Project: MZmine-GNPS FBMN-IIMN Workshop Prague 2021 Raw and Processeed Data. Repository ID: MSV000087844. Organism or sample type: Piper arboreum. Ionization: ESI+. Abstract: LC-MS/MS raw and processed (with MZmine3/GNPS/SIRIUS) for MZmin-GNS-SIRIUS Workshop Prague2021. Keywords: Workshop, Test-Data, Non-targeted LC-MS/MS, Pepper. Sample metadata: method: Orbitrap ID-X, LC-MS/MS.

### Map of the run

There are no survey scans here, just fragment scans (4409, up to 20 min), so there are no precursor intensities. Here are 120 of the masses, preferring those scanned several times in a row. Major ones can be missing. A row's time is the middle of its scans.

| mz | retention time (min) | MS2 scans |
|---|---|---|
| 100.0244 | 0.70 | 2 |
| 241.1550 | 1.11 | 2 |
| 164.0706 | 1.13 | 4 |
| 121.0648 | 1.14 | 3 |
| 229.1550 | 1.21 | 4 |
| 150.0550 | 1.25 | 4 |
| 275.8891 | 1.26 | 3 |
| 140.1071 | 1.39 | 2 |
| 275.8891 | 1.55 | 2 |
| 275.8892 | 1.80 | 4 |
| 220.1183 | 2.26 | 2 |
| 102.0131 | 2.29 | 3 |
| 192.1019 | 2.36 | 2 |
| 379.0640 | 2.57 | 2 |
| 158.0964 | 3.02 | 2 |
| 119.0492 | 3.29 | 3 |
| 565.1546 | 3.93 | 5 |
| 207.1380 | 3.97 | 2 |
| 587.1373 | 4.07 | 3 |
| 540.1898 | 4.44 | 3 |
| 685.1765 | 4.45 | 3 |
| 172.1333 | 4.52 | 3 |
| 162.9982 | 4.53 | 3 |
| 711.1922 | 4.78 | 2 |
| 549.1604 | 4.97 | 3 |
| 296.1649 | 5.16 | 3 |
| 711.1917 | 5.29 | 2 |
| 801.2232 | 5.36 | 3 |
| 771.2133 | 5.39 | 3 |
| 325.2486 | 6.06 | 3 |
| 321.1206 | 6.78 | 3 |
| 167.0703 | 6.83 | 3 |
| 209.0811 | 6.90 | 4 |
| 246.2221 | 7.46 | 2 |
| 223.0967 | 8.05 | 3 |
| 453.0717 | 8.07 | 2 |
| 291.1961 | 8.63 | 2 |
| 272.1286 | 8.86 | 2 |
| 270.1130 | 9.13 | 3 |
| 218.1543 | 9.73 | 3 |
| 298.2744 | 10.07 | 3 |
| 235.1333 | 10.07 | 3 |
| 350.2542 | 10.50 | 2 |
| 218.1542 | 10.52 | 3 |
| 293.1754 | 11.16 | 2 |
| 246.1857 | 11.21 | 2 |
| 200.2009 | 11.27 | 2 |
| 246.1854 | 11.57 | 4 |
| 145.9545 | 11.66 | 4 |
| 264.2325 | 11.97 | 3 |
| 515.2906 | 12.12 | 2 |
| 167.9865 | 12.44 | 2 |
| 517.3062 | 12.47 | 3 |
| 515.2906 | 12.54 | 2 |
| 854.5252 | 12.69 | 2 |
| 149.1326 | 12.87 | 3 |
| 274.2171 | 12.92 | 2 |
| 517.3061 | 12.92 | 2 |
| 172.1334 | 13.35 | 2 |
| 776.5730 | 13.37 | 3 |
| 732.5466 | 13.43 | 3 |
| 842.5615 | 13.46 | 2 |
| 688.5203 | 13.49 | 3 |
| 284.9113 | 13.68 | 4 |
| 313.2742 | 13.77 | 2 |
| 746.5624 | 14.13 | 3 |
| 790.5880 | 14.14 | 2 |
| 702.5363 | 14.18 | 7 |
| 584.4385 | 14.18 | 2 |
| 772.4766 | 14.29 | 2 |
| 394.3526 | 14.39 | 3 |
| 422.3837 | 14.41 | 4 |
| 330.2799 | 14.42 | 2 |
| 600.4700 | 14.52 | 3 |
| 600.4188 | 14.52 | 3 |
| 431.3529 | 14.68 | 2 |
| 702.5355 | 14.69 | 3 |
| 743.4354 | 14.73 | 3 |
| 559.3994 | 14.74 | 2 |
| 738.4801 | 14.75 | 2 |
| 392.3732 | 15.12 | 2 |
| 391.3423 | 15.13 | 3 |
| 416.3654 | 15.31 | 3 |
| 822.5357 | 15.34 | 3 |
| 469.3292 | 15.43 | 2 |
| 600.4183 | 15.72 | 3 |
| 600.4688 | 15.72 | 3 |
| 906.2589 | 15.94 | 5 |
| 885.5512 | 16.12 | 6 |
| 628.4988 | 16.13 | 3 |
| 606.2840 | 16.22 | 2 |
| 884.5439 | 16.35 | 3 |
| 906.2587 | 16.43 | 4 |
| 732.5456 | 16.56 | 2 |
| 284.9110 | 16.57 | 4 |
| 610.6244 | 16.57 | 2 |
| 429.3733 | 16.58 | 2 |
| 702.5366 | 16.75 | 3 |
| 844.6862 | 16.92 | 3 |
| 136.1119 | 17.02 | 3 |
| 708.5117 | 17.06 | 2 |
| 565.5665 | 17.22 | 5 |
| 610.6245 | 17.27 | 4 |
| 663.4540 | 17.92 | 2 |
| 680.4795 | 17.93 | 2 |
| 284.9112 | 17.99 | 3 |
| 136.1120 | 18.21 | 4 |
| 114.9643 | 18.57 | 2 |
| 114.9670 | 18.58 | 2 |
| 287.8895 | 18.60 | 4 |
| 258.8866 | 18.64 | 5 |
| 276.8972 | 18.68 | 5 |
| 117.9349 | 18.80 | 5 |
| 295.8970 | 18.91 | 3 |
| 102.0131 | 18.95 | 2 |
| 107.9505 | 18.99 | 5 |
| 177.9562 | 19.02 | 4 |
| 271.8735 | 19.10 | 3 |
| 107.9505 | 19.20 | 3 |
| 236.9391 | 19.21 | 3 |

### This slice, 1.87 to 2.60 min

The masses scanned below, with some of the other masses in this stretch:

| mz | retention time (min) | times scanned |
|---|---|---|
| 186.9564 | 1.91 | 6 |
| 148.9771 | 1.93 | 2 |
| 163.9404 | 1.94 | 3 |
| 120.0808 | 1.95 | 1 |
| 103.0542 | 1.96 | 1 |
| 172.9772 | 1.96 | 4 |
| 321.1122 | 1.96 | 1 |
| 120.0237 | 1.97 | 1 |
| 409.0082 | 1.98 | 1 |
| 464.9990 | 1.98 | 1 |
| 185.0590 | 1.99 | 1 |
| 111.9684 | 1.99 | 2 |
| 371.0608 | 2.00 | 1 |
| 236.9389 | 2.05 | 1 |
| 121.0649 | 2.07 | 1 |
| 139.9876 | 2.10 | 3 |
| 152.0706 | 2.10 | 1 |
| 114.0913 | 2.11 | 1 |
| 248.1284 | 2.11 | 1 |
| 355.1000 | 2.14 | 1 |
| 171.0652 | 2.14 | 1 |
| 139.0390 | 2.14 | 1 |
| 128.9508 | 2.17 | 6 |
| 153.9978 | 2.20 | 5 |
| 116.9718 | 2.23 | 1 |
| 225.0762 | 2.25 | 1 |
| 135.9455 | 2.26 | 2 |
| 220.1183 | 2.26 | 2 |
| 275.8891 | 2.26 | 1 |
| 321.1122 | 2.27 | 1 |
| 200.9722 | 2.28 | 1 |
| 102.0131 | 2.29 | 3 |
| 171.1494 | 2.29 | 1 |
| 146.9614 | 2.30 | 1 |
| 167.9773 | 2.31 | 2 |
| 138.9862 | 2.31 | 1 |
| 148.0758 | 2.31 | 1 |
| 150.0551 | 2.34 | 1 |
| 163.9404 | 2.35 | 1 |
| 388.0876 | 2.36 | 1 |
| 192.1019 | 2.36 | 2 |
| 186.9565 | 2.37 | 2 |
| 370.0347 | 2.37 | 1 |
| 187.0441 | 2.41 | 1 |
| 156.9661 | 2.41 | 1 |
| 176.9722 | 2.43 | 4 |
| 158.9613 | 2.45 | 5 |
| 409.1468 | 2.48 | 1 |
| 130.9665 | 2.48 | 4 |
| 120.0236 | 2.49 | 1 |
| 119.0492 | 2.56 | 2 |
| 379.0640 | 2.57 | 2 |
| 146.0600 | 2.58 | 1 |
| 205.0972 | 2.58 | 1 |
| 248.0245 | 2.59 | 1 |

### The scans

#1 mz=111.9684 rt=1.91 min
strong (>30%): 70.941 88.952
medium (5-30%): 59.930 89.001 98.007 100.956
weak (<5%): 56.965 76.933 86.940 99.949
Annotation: Likely inorganic or metal-containing ion.

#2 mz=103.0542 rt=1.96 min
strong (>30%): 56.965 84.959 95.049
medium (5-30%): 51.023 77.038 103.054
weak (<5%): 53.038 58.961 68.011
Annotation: Composition C8H7+; not identified further. Another ion of the same compound would help confirm this. Much of the strong signal is not assigned to this ion.

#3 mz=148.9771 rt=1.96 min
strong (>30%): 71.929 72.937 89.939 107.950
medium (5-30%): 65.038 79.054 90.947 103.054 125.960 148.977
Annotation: Likely inorganic or metal-containing ion.

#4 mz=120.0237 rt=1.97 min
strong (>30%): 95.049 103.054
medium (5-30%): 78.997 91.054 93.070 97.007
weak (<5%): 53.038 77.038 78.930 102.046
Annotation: Formula: undetermined. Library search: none.

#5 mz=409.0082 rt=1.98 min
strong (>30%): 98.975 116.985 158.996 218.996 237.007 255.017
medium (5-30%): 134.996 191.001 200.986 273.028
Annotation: Likely calcium adduct ion: CaC15H13O11+.

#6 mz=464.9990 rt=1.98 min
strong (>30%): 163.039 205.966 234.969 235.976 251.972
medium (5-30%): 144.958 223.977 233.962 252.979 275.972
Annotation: Likely inorganic or metal-containing ion.

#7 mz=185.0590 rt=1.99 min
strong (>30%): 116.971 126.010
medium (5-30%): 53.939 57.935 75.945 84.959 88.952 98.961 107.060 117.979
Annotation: Low-mass fragments fit 107.060 C6H7N2+. Formula: undetermined. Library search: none.

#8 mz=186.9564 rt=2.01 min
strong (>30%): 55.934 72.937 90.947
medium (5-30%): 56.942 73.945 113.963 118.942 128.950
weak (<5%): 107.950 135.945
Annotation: Likely inorganic or metal-containing ion.

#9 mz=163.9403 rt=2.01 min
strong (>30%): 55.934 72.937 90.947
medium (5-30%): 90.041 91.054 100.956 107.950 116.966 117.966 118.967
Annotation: Likely inorganic or metal-containing ion.

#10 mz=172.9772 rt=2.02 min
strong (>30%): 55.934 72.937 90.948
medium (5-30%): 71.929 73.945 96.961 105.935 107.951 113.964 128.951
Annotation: Likely inorganic or metal-containing ion.

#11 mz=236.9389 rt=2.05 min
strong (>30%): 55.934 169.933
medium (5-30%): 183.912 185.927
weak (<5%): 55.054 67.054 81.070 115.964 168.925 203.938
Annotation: Likely inorganic or metal-containing ion.

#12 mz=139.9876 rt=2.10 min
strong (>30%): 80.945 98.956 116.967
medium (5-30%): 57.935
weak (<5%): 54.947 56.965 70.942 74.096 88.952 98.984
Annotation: Likely inorganic or metal-containing ion.

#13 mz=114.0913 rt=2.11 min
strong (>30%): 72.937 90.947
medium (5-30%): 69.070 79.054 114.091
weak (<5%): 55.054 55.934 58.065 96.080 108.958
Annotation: Best ion formula, uncertain: C6H12NO+. Much of the strong signal is not assigned to this ion.

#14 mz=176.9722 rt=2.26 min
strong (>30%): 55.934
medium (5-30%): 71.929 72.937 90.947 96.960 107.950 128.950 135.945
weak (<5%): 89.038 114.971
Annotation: Likely inorganic or metal-containing ion.

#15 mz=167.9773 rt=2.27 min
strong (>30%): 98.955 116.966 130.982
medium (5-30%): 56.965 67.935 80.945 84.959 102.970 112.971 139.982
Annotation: Likely inorganic or metal-containing ion.

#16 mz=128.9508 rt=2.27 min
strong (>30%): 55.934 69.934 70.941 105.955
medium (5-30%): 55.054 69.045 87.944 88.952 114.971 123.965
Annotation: Likely inorganic or metal-containing ion.

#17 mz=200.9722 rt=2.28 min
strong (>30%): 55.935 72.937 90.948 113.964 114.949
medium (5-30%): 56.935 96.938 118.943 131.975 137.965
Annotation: Likely inorganic or metal-containing ion.

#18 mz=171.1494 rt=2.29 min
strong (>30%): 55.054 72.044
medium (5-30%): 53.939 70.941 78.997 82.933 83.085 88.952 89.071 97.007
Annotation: Likely formula C9H18N2O ([M+H]+, ion C9H19N2O+). A better scan would help confirm this.
Chance of each structure for C9H18N2O [M+H]+:
- 3-Cyclohexyl-1,1-dimethylurea, CN(C)C(=O)NC1CCCCC1 (0.36)
- N,N,4,4,6-pentamethyl-5,6-dihydro-1,3-oxazin-2-amine, CC1CC(C)(C)N=C(N(C)C)O1 (0.03)
- something else (0.61)
Annotated peaks:
- 89.071 C3H9N2O+
- 83.085 C6H11+
- 72.044 C3H6NO+
- 55.054 C4H7+

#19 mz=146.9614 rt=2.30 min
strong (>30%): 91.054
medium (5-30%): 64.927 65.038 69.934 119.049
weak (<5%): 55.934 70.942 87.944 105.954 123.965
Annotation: Formula: undetermined. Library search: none.

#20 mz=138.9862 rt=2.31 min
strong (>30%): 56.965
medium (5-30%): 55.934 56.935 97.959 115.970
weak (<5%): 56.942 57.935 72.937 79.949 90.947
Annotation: Likely inorganic or metal-containing ion.

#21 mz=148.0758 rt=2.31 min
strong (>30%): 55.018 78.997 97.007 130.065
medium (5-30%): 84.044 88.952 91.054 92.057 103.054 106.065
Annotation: Likely formula C9H9NO ([M+H]+, ion C9H10NO+).
Chance of each structure for C9H9NO [M+H]+:
- 2-Indanone oxime, ON=C1Cc2ccccc2C1 (0.10)
- Indole-3-carbinol, OCc1c[nH]c2ccccc12 (0.03)
- 2,3-dihydro-1H-quinolin-4-one, O=C1CCNc2ccccc21 (0.03)
- 1-azaspiro[4.5]deca-1,3,6-trien-8-one, O=C1C=CC2(C=CC=N2)CC1 (0.03)
- something else (0.81)
Annotated peaks:
- 130.065 C9H8N+
- 106.065 C7H8N+
- 103.054 C8H7+
- 91.054 C7H7+
- 84.044 C4H6NO+
- 55.018 C3H3O+

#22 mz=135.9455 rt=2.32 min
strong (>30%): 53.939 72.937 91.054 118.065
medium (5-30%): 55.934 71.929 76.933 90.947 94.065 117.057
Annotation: Likely inorganic or metal-containing ion.

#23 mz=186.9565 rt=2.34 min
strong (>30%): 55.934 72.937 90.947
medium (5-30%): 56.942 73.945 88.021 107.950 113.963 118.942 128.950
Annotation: Likely inorganic or metal-containing ion.

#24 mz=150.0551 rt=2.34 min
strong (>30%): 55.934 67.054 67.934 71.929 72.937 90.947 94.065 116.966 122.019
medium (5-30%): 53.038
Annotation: Composition C8H8NO2+; not identified further. Much of the strong signal is not assigned to this ion.

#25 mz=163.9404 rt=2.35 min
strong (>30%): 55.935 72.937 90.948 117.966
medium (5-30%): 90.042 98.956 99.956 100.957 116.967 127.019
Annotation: Likely inorganic or metal-containing ion.

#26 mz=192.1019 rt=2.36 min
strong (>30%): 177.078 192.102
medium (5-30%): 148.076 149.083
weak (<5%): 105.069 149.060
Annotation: Composition C11H14NO2+; not identified further.
Annotated peaks:
- 192.102 C11H14NO2+ precursor
- 177.078 C10H11NO2+•
- 149.083 C9H11NO+•
- 148.076 C9H10NO+

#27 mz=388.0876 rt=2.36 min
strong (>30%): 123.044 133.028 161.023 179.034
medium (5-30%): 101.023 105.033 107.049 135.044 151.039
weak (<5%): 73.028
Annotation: Composition C15H18NO11+; not identified further.
Annotated peaks:
- 179.034 C9H7O4+
- 161.023 C9H5O3+
- 151.039 C8H7O3+
- 135.044 C8H7O2+
- 133.028 C8H5O2+
- 123.044 C7H7O2+
- 107.049 C7H7O+
- 105.033 C7H5O+
- 101.023 C4H5O3+
- 73.028 C3H5O2+

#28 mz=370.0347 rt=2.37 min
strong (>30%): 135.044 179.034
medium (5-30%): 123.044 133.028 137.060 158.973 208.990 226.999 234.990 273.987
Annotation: Likely iron adduct ion: FeC14H18O8+. A better scan would help confirm this.

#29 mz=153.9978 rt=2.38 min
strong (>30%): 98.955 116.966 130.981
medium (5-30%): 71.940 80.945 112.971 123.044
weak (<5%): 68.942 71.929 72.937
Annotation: Likely inorganic or metal-containing ion.

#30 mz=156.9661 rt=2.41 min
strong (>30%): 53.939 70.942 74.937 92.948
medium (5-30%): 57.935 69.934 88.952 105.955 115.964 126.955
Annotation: Likely inorganic or metal-containing ion.

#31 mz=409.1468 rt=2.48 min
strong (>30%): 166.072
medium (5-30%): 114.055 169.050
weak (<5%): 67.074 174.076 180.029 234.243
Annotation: Low-mass fragments fit 114.055 C5H8NO2+. Formula: undetermined. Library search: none.

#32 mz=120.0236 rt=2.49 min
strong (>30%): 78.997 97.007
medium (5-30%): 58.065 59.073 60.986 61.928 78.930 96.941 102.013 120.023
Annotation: Formula: undetermined. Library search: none.

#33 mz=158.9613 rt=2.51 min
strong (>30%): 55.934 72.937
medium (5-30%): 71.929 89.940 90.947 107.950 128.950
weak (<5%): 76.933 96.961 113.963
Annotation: Likely salt cluster ion.

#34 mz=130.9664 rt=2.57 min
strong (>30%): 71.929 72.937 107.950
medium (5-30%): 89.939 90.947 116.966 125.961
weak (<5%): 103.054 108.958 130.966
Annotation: Likely inorganic or metal-containing ion.

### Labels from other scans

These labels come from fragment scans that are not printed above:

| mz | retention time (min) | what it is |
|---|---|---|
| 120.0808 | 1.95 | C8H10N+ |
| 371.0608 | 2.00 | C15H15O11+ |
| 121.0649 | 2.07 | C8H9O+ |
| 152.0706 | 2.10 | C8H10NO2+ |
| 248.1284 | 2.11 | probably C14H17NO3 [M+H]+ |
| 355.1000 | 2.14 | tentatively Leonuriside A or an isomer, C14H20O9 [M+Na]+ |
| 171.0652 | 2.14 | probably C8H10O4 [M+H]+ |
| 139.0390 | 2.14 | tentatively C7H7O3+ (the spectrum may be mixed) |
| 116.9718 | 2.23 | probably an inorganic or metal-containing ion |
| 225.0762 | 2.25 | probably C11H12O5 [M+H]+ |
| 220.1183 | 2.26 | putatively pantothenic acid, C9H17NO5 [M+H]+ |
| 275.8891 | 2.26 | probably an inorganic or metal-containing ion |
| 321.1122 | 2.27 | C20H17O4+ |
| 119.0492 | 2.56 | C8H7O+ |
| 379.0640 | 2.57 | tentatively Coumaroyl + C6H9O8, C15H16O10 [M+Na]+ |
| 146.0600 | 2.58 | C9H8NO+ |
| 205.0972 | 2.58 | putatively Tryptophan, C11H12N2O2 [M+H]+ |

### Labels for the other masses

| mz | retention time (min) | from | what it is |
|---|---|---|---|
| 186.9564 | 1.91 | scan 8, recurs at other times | probably an inorganic or metal-containing ion (perhaps background, or a peak's tail) |
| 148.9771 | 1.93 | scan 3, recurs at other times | probably an inorganic or metal-containing ion (perhaps background, or a peak's tail) |
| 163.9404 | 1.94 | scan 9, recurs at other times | probably an inorganic or metal-containing ion (perhaps background, or a peak's tail) |
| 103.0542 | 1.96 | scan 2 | probably C8H7+ (the spectrum may be mixed) |
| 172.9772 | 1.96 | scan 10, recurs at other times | probably an inorganic or metal-containing ion (perhaps background, or a peak's tail) |
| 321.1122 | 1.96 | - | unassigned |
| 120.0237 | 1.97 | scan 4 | unassigned |
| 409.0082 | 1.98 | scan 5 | probably a calcium adduct ion |
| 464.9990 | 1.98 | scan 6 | probably an inorganic or metal-containing ion |
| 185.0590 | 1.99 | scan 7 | unassigned |
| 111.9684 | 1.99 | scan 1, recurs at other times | probably an inorganic or metal-containing ion (perhaps background, or a peak's tail) |
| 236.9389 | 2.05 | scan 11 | probably an inorganic or metal-containing ion |
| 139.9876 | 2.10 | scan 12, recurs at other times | probably an inorganic or metal-containing ion (perhaps background, or a peak's tail) |
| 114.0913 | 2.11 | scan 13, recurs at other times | tentatively C6H12NO+ (the spectrum may be mixed) (perhaps background, or a peak's tail) |
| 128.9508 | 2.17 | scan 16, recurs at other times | probably an inorganic or metal-containing ion (perhaps background, or a peak's tail) |
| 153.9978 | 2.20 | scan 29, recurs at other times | probably an inorganic or metal-containing ion (perhaps background, or a peak's tail) |
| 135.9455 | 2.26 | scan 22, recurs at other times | probably an inorganic or metal-containing ion (perhaps background, or a peak's tail) |
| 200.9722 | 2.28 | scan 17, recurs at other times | probably an inorganic or metal-containing ion (perhaps background, or a peak's tail) |
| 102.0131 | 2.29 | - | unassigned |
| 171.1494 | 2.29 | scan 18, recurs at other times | probably C9H18N2O [M+H]+ (perhaps background, or a peak's tail) |
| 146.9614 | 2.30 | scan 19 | unassigned |
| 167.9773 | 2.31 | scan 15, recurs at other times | probably an inorganic or metal-containing ion (perhaps background, or a peak's tail) |
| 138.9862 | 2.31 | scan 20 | probably an inorganic or metal-containing ion |
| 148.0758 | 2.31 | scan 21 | probably C9H9NO [M+H]+ |
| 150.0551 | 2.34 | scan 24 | probably C8H8NO2+ (the spectrum may be mixed) |
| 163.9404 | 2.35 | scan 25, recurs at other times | probably an inorganic or metal-containing ion (perhaps background, or a peak's tail) |
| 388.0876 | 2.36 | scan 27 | C15H18NO11+ |
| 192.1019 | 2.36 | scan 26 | C11H14NO2+ |
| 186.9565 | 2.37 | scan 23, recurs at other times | probably an inorganic or metal-containing ion (perhaps background, or a peak's tail) |
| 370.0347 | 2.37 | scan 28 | probably an iron adduct ion |
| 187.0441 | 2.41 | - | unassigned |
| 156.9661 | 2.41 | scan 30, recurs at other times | probably an inorganic or metal-containing ion (perhaps background, or a peak's tail) |
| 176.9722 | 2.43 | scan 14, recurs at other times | probably an inorganic or metal-containing ion (perhaps background, or a peak's tail) |
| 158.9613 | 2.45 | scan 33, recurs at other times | probably a salt cluster ion (perhaps background, or a peak's tail) |
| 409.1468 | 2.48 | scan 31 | unassigned |
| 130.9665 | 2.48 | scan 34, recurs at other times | probably an inorganic or metal-containing ion (perhaps background, or a peak's tail) |
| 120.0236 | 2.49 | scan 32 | unassigned |
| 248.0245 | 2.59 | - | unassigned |